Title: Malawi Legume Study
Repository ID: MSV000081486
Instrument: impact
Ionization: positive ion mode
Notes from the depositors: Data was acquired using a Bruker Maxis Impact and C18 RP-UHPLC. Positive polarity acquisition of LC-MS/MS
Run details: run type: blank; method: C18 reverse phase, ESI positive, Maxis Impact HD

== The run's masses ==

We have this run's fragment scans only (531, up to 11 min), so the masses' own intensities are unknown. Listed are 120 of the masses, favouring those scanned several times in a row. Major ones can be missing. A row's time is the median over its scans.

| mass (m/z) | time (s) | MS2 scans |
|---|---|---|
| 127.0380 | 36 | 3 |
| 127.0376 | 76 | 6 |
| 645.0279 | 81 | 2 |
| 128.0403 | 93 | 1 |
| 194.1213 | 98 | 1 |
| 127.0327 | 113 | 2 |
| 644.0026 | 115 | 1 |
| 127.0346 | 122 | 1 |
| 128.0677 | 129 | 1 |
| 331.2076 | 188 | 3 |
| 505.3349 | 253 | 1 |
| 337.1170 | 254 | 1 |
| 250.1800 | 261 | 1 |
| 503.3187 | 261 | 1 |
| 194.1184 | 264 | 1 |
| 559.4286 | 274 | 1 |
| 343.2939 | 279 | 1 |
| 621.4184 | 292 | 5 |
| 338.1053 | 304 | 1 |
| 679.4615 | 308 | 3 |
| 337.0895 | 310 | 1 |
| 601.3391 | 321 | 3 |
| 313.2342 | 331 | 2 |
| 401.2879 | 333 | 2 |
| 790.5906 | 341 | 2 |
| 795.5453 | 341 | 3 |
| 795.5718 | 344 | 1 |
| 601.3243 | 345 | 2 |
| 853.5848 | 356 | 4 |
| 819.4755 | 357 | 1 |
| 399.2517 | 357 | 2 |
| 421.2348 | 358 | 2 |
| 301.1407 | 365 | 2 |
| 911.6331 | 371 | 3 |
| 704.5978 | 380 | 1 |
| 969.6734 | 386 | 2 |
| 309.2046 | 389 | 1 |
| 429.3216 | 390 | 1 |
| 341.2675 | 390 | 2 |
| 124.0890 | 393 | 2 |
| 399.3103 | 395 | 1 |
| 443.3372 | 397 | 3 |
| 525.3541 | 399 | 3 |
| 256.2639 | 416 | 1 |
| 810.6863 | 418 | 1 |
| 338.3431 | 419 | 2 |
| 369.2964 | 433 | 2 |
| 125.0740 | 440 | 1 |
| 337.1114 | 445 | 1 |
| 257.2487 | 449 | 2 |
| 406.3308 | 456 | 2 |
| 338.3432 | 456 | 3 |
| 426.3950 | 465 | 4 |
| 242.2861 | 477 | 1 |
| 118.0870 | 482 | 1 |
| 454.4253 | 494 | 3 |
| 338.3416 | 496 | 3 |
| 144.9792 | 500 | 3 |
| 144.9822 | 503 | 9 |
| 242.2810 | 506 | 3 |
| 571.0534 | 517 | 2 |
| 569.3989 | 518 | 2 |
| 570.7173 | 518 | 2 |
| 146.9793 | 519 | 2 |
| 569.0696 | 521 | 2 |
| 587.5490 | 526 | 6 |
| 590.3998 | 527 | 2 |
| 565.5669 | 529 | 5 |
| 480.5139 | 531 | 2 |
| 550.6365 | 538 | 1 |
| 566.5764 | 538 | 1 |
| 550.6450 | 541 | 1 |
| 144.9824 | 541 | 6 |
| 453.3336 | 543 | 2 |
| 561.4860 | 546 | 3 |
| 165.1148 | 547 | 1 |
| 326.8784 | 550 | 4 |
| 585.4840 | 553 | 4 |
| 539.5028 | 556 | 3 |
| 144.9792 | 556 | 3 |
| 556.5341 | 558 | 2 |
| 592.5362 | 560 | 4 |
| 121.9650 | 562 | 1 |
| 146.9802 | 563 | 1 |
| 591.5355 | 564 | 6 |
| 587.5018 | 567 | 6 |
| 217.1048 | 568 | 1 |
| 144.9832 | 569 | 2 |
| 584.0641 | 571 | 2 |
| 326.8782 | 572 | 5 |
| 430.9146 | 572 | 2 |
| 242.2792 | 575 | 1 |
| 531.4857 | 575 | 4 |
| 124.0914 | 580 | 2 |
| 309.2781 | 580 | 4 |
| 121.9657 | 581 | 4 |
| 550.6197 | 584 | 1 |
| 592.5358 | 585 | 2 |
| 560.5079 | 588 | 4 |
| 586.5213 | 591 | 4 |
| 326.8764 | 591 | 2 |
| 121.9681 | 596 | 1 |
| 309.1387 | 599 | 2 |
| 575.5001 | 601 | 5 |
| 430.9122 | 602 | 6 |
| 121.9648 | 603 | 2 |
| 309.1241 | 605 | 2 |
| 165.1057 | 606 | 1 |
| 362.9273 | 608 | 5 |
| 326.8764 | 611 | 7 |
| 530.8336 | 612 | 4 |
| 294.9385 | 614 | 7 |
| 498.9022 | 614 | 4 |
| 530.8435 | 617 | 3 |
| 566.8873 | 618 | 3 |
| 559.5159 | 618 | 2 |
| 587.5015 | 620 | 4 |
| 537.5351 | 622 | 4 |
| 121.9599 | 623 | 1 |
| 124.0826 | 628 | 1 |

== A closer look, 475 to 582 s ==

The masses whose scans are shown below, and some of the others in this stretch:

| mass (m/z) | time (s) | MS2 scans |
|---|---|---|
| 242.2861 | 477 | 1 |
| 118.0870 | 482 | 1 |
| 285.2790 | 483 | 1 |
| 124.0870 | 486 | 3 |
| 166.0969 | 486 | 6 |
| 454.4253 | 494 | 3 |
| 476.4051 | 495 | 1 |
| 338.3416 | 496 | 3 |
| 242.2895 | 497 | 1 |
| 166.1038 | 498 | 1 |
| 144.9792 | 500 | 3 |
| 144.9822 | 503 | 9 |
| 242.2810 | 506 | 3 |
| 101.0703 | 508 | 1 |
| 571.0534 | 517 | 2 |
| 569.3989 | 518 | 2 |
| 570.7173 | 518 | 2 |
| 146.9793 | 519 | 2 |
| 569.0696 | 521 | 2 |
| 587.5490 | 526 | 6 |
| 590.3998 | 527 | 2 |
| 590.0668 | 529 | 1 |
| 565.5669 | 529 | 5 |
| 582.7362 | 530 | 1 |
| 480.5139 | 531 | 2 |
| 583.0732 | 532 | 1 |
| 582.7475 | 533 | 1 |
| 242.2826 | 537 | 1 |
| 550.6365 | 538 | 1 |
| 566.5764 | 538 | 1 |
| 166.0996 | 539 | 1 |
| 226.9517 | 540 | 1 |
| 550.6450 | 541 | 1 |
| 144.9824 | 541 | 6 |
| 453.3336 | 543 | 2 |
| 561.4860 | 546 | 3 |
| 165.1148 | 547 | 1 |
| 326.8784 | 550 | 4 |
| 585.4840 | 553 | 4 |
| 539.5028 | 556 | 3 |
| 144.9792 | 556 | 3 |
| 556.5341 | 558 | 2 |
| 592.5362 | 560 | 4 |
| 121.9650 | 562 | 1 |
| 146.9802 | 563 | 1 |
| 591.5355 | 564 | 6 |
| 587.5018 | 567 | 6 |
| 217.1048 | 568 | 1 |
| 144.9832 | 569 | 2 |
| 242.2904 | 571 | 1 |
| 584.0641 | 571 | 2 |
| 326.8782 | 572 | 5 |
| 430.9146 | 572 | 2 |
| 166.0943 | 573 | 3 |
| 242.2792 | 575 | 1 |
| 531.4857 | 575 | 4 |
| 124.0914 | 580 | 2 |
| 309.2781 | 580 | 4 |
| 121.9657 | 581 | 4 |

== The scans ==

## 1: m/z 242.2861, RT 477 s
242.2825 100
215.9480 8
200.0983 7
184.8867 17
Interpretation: Best ion formula, uncertain: C16H36N+. A better scan would help confirm this.

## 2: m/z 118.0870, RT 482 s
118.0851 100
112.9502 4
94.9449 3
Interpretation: Best ion formula, uncertain: C5H12NO2+. A better scan would help confirm this.

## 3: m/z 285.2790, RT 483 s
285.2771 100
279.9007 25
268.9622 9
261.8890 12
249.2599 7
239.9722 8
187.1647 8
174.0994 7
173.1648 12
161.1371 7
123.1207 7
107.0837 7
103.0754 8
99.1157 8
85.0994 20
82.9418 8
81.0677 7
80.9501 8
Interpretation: C18H37O2+; most likely C18H36O2 as [M+H]+. No structure assigned.

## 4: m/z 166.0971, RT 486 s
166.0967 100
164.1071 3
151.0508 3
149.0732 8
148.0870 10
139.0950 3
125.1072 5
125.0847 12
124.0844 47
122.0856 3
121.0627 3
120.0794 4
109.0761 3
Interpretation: C8H12N3O+; most likely C8H11N3O as [M+H]+. No structure assigned.

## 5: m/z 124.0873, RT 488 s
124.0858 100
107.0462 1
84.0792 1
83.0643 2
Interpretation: Best ion formula, uncertain: C6H10N3+. A better scan would help confirm this.

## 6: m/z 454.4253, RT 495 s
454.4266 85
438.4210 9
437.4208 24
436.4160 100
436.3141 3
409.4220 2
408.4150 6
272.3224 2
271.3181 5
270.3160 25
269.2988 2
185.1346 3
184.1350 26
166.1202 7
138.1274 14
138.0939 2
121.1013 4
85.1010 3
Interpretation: Tentatively 10-(octadecylamino)-10-oxodecanoic acid, CCCCCCCCCCCCCCCCCCNC(=O)CCCCCCCCC(=O)O or a related isomer (C28H55NO3, [M+H]+). (p = 0.66).
Peak assignments: 121.1013 C9H13+; 138.1274 C9H16N+; 270.3160 C18H40N+; 436.4160 C28H54NO2+; 454.4266 C28H56NO3+ precursor

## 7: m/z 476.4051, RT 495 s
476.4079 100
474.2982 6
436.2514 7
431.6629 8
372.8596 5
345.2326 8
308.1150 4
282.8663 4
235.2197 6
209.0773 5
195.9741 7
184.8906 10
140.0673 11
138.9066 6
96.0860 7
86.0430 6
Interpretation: Appears at about the same time as scan 6, and together they fit one molecule, C28H55NO3, as [M+H]+ there and [M+Na]+ here. So this ion is probably C28H55NNaO3+.

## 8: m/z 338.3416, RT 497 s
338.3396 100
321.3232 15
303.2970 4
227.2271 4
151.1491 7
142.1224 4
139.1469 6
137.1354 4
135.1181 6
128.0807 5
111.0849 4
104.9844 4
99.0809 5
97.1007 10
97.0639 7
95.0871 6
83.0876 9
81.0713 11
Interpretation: Best ion formula, uncertain: C22H44NO+.

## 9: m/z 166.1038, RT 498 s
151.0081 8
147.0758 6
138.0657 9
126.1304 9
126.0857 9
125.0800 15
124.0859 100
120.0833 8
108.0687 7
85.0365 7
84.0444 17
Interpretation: No confident match or formula.

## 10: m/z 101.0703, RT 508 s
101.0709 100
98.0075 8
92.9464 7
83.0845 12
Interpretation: Best ion formula, uncertain: C4H9N2O+. A better scan would help confirm this.

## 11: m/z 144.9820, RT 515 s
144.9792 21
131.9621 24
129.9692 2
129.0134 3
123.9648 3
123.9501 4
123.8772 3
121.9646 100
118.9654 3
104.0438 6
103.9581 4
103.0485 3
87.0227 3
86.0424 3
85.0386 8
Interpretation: Best ion formula, uncertain: C5H2N2NaS+. This spectrum alone may not be enough to confirm it. Some main peaks are unassigned, so the spectrum may be mixed.

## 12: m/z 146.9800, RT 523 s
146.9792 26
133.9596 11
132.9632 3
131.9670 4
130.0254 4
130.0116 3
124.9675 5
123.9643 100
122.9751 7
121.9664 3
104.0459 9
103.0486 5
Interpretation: Reads as inorganic or metal-containing ion. (p = 0.80)

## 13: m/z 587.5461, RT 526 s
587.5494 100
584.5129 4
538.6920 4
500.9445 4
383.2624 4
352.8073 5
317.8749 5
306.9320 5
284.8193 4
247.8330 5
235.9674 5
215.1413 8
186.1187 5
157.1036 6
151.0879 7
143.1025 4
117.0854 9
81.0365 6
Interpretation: Best ion formula, uncertain: C36H72N2NaO2+. This ion alone may not settle the call.

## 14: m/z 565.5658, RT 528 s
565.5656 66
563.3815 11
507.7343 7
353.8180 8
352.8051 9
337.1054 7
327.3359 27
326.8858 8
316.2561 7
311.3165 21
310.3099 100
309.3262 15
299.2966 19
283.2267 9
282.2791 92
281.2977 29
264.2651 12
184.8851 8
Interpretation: Best ion formula, uncertain: C36H73N2O2+. (p = 0.57).
Peak assignments: 282.2791 C18H36NO+; 299.2966 C19H39O2+; 309.3262 C20H41N2+; 310.3099 C20H40NO+; 327.3359 C20H43N2O+; 565.5656 C36H73N2O2+ precursor
Possible structures for C36H72N2O2 [M+H]+ (probability): N-[2-(hexadecanoylamino)ethyl]octadecanamide, CCCCCCCCCCCCCCCCCC(=O)NCCNC(=O)CCCCCCCCCCCCCCC: 0.20; N-[4-(hexadecanoylamino)butyl]hexadecanamide, CCCCCCCCCCCCCCCC(=O)NCCCCNC(=O)CCCCCCCCCCCCCCC: 0.16; other: 0.64

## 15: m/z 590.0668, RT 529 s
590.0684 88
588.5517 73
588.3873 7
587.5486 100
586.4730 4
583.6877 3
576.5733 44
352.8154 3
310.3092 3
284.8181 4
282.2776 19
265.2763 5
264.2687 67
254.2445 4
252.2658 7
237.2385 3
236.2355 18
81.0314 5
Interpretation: Reads as inorganic or metal-containing ion. A better scan would help confirm this. (p = 0.78)

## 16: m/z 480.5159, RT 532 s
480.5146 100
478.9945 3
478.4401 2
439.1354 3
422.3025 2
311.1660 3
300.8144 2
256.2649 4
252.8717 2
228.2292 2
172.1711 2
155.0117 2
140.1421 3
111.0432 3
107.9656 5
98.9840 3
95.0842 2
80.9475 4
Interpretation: Best ion formula, uncertain: C32H66NO+. A better scan would help confirm this.

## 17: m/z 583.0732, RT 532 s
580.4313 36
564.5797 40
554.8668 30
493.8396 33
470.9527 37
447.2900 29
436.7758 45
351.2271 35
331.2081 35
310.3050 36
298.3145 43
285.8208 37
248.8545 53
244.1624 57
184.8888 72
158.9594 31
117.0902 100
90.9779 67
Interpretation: Reads as inorganic or metal-containing ion. A better scan would help confirm this. (p = 0.61)

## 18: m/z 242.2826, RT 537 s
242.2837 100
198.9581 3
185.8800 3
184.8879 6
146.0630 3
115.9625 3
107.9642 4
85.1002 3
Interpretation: Best ion formula, uncertain: C16H36N+. A better scan would help confirm this.

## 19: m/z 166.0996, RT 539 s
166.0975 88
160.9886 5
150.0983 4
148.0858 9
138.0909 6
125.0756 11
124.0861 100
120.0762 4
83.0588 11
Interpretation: C8H12N3O+; most likely C8H11N3O as [M+H]+. No structure assigned. (p = 0.81).
Peak assignments: 124.0861 C6H10N3+; 148.0858 C8H10N3+; 166.0975 C8H12N3O+ precursor
Possible structures for C8H11N3O [M+H]+ (probability): N-(2,4-diaminophenyl)acetamide, CC(=O)Nc1ccc(N)cc1N: 0.06; CC(=O)Nc1ccc(C)c(N)n1 (in silico): 0.05; CC(=O)Nc1nc(N)ccc1C (in silico): 0.04; CC(=O)Nc1cc(C)cc(N)n1 (in silico): 0.04; other: 0.81

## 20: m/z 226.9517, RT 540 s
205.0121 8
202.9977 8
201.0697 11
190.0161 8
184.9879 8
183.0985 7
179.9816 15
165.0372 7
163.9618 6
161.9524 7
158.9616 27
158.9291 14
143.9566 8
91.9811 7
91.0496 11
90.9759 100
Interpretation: Reads as salt cluster ion. (p = 0.80)

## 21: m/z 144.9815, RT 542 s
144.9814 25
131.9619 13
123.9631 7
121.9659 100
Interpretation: Reads as inorganic or metal-containing ion. (p = 0.80)

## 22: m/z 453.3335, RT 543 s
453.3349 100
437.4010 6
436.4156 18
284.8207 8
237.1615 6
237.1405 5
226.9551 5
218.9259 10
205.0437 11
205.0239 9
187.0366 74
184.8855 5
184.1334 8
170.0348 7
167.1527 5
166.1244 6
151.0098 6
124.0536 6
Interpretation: Best ion formula, uncertain: C30H45O3+. A better scan would help confirm this. Some main peaks are unassigned, so the spectrum may be mixed.

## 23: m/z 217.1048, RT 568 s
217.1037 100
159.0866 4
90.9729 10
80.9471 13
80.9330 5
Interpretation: Reads as inorganic or metal-containing ion. A better scan would help confirm this. (p = 0.63)

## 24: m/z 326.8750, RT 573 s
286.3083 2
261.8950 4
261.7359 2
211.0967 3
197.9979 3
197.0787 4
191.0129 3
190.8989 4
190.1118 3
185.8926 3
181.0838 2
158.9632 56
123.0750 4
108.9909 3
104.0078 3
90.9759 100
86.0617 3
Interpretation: Likely salt cluster ion: C2H6O6Cl2Na4K+. (p = 0.97)

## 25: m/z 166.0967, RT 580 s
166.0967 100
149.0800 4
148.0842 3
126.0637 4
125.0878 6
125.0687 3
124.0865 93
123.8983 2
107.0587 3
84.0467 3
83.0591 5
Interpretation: C8H12N3O+; most likely C8H11N3O as [M+H]+. No structure assigned. A better scan would help confirm this. (p = 0.81).
Peak assignments: 124.0865 C6H10N3+; 166.0967 C8H12N3O+ precursor

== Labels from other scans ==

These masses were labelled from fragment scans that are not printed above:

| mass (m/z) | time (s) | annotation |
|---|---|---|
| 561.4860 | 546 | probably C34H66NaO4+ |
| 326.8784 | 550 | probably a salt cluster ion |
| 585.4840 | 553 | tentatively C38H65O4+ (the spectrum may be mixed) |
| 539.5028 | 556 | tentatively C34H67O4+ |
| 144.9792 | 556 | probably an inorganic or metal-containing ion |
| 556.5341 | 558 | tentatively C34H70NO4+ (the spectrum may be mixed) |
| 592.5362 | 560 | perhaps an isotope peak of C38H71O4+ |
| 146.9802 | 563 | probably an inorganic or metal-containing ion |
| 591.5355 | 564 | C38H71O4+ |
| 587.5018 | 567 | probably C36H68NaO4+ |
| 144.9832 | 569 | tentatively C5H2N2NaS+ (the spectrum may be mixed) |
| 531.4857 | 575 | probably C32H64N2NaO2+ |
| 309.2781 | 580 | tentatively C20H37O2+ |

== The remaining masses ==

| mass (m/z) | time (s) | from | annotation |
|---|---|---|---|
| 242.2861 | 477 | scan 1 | tentatively C16H36N+ |
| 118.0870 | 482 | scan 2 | tentatively C5H12NO2+ |
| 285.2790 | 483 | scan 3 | probably C18H36O2 [M+H]+ |
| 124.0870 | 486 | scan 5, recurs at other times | tentatively C6H10N3+ (perhaps background, or a peak's tail) |
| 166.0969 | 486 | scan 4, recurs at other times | probably C8H11N3O [M+H]+ (perhaps background, or a peak's tail) |
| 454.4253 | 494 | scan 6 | tentatively 10-(octadecylamino)-10-oxodecanoic acid or an isomer, C28H55NO3 [M+H]+, usually a lab contaminant |
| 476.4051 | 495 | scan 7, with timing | probably [M+Na]+ of the molecule that gives 454.4253 (tentatively 10-(octadecylamino)-10-oxodecanoic acid or an isomer), usually a lab contaminant |
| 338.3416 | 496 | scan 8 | tentatively C22H44NO+ |
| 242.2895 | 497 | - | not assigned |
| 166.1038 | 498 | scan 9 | not assigned |
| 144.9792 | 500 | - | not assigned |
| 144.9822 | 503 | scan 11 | tentatively C5H2N2NaS+ (the spectrum may be mixed) |
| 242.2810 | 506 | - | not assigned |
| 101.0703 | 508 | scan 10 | tentatively C4H9N2O+ |
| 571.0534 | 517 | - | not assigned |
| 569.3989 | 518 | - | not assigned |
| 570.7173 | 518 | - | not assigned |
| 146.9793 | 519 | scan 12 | probably an inorganic or metal-containing ion |
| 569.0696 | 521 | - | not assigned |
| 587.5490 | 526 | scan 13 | tentatively C36H72N2NaO2+ |
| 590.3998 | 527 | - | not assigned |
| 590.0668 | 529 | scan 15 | probably an inorganic or metal-containing ion |
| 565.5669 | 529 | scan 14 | tentatively C36H73N2O2+ |
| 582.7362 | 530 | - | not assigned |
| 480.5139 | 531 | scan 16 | tentatively C32H66NO+ |
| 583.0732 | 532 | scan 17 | probably an inorganic or metal-containing ion |
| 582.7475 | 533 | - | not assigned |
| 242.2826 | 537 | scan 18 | tentatively C16H36N+ |
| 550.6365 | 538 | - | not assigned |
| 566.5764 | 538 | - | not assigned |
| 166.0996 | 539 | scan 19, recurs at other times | probably C8H11N3O [M+H]+ (perhaps background, or a peak's tail) |
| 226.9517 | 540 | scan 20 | probably a salt cluster ion |
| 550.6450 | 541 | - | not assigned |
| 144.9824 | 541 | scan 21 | probably an inorganic or metal-containing ion |
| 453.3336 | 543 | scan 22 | tentatively C30H45O3+ (the spectrum may be mixed) |
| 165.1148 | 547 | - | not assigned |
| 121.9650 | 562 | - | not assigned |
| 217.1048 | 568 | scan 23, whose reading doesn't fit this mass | not assigned |
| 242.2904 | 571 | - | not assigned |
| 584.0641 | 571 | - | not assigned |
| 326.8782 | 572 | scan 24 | probably a salt cluster ion |
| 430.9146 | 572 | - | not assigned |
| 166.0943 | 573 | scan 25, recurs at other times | probably C8H11N3O [M+H]+ (perhaps background, or a peak's tail) |
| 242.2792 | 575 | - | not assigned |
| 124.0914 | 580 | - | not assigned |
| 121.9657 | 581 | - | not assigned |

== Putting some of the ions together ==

- At 494 s, 2 masses probably come from one molecule, tentatively 10-(octadecylamino)-10-oxodecanoic acid or an isomer (C28H55NO3), usually a lab contaminant: 454.4253 [M+H]+ and 476.4051 [M+Na]+.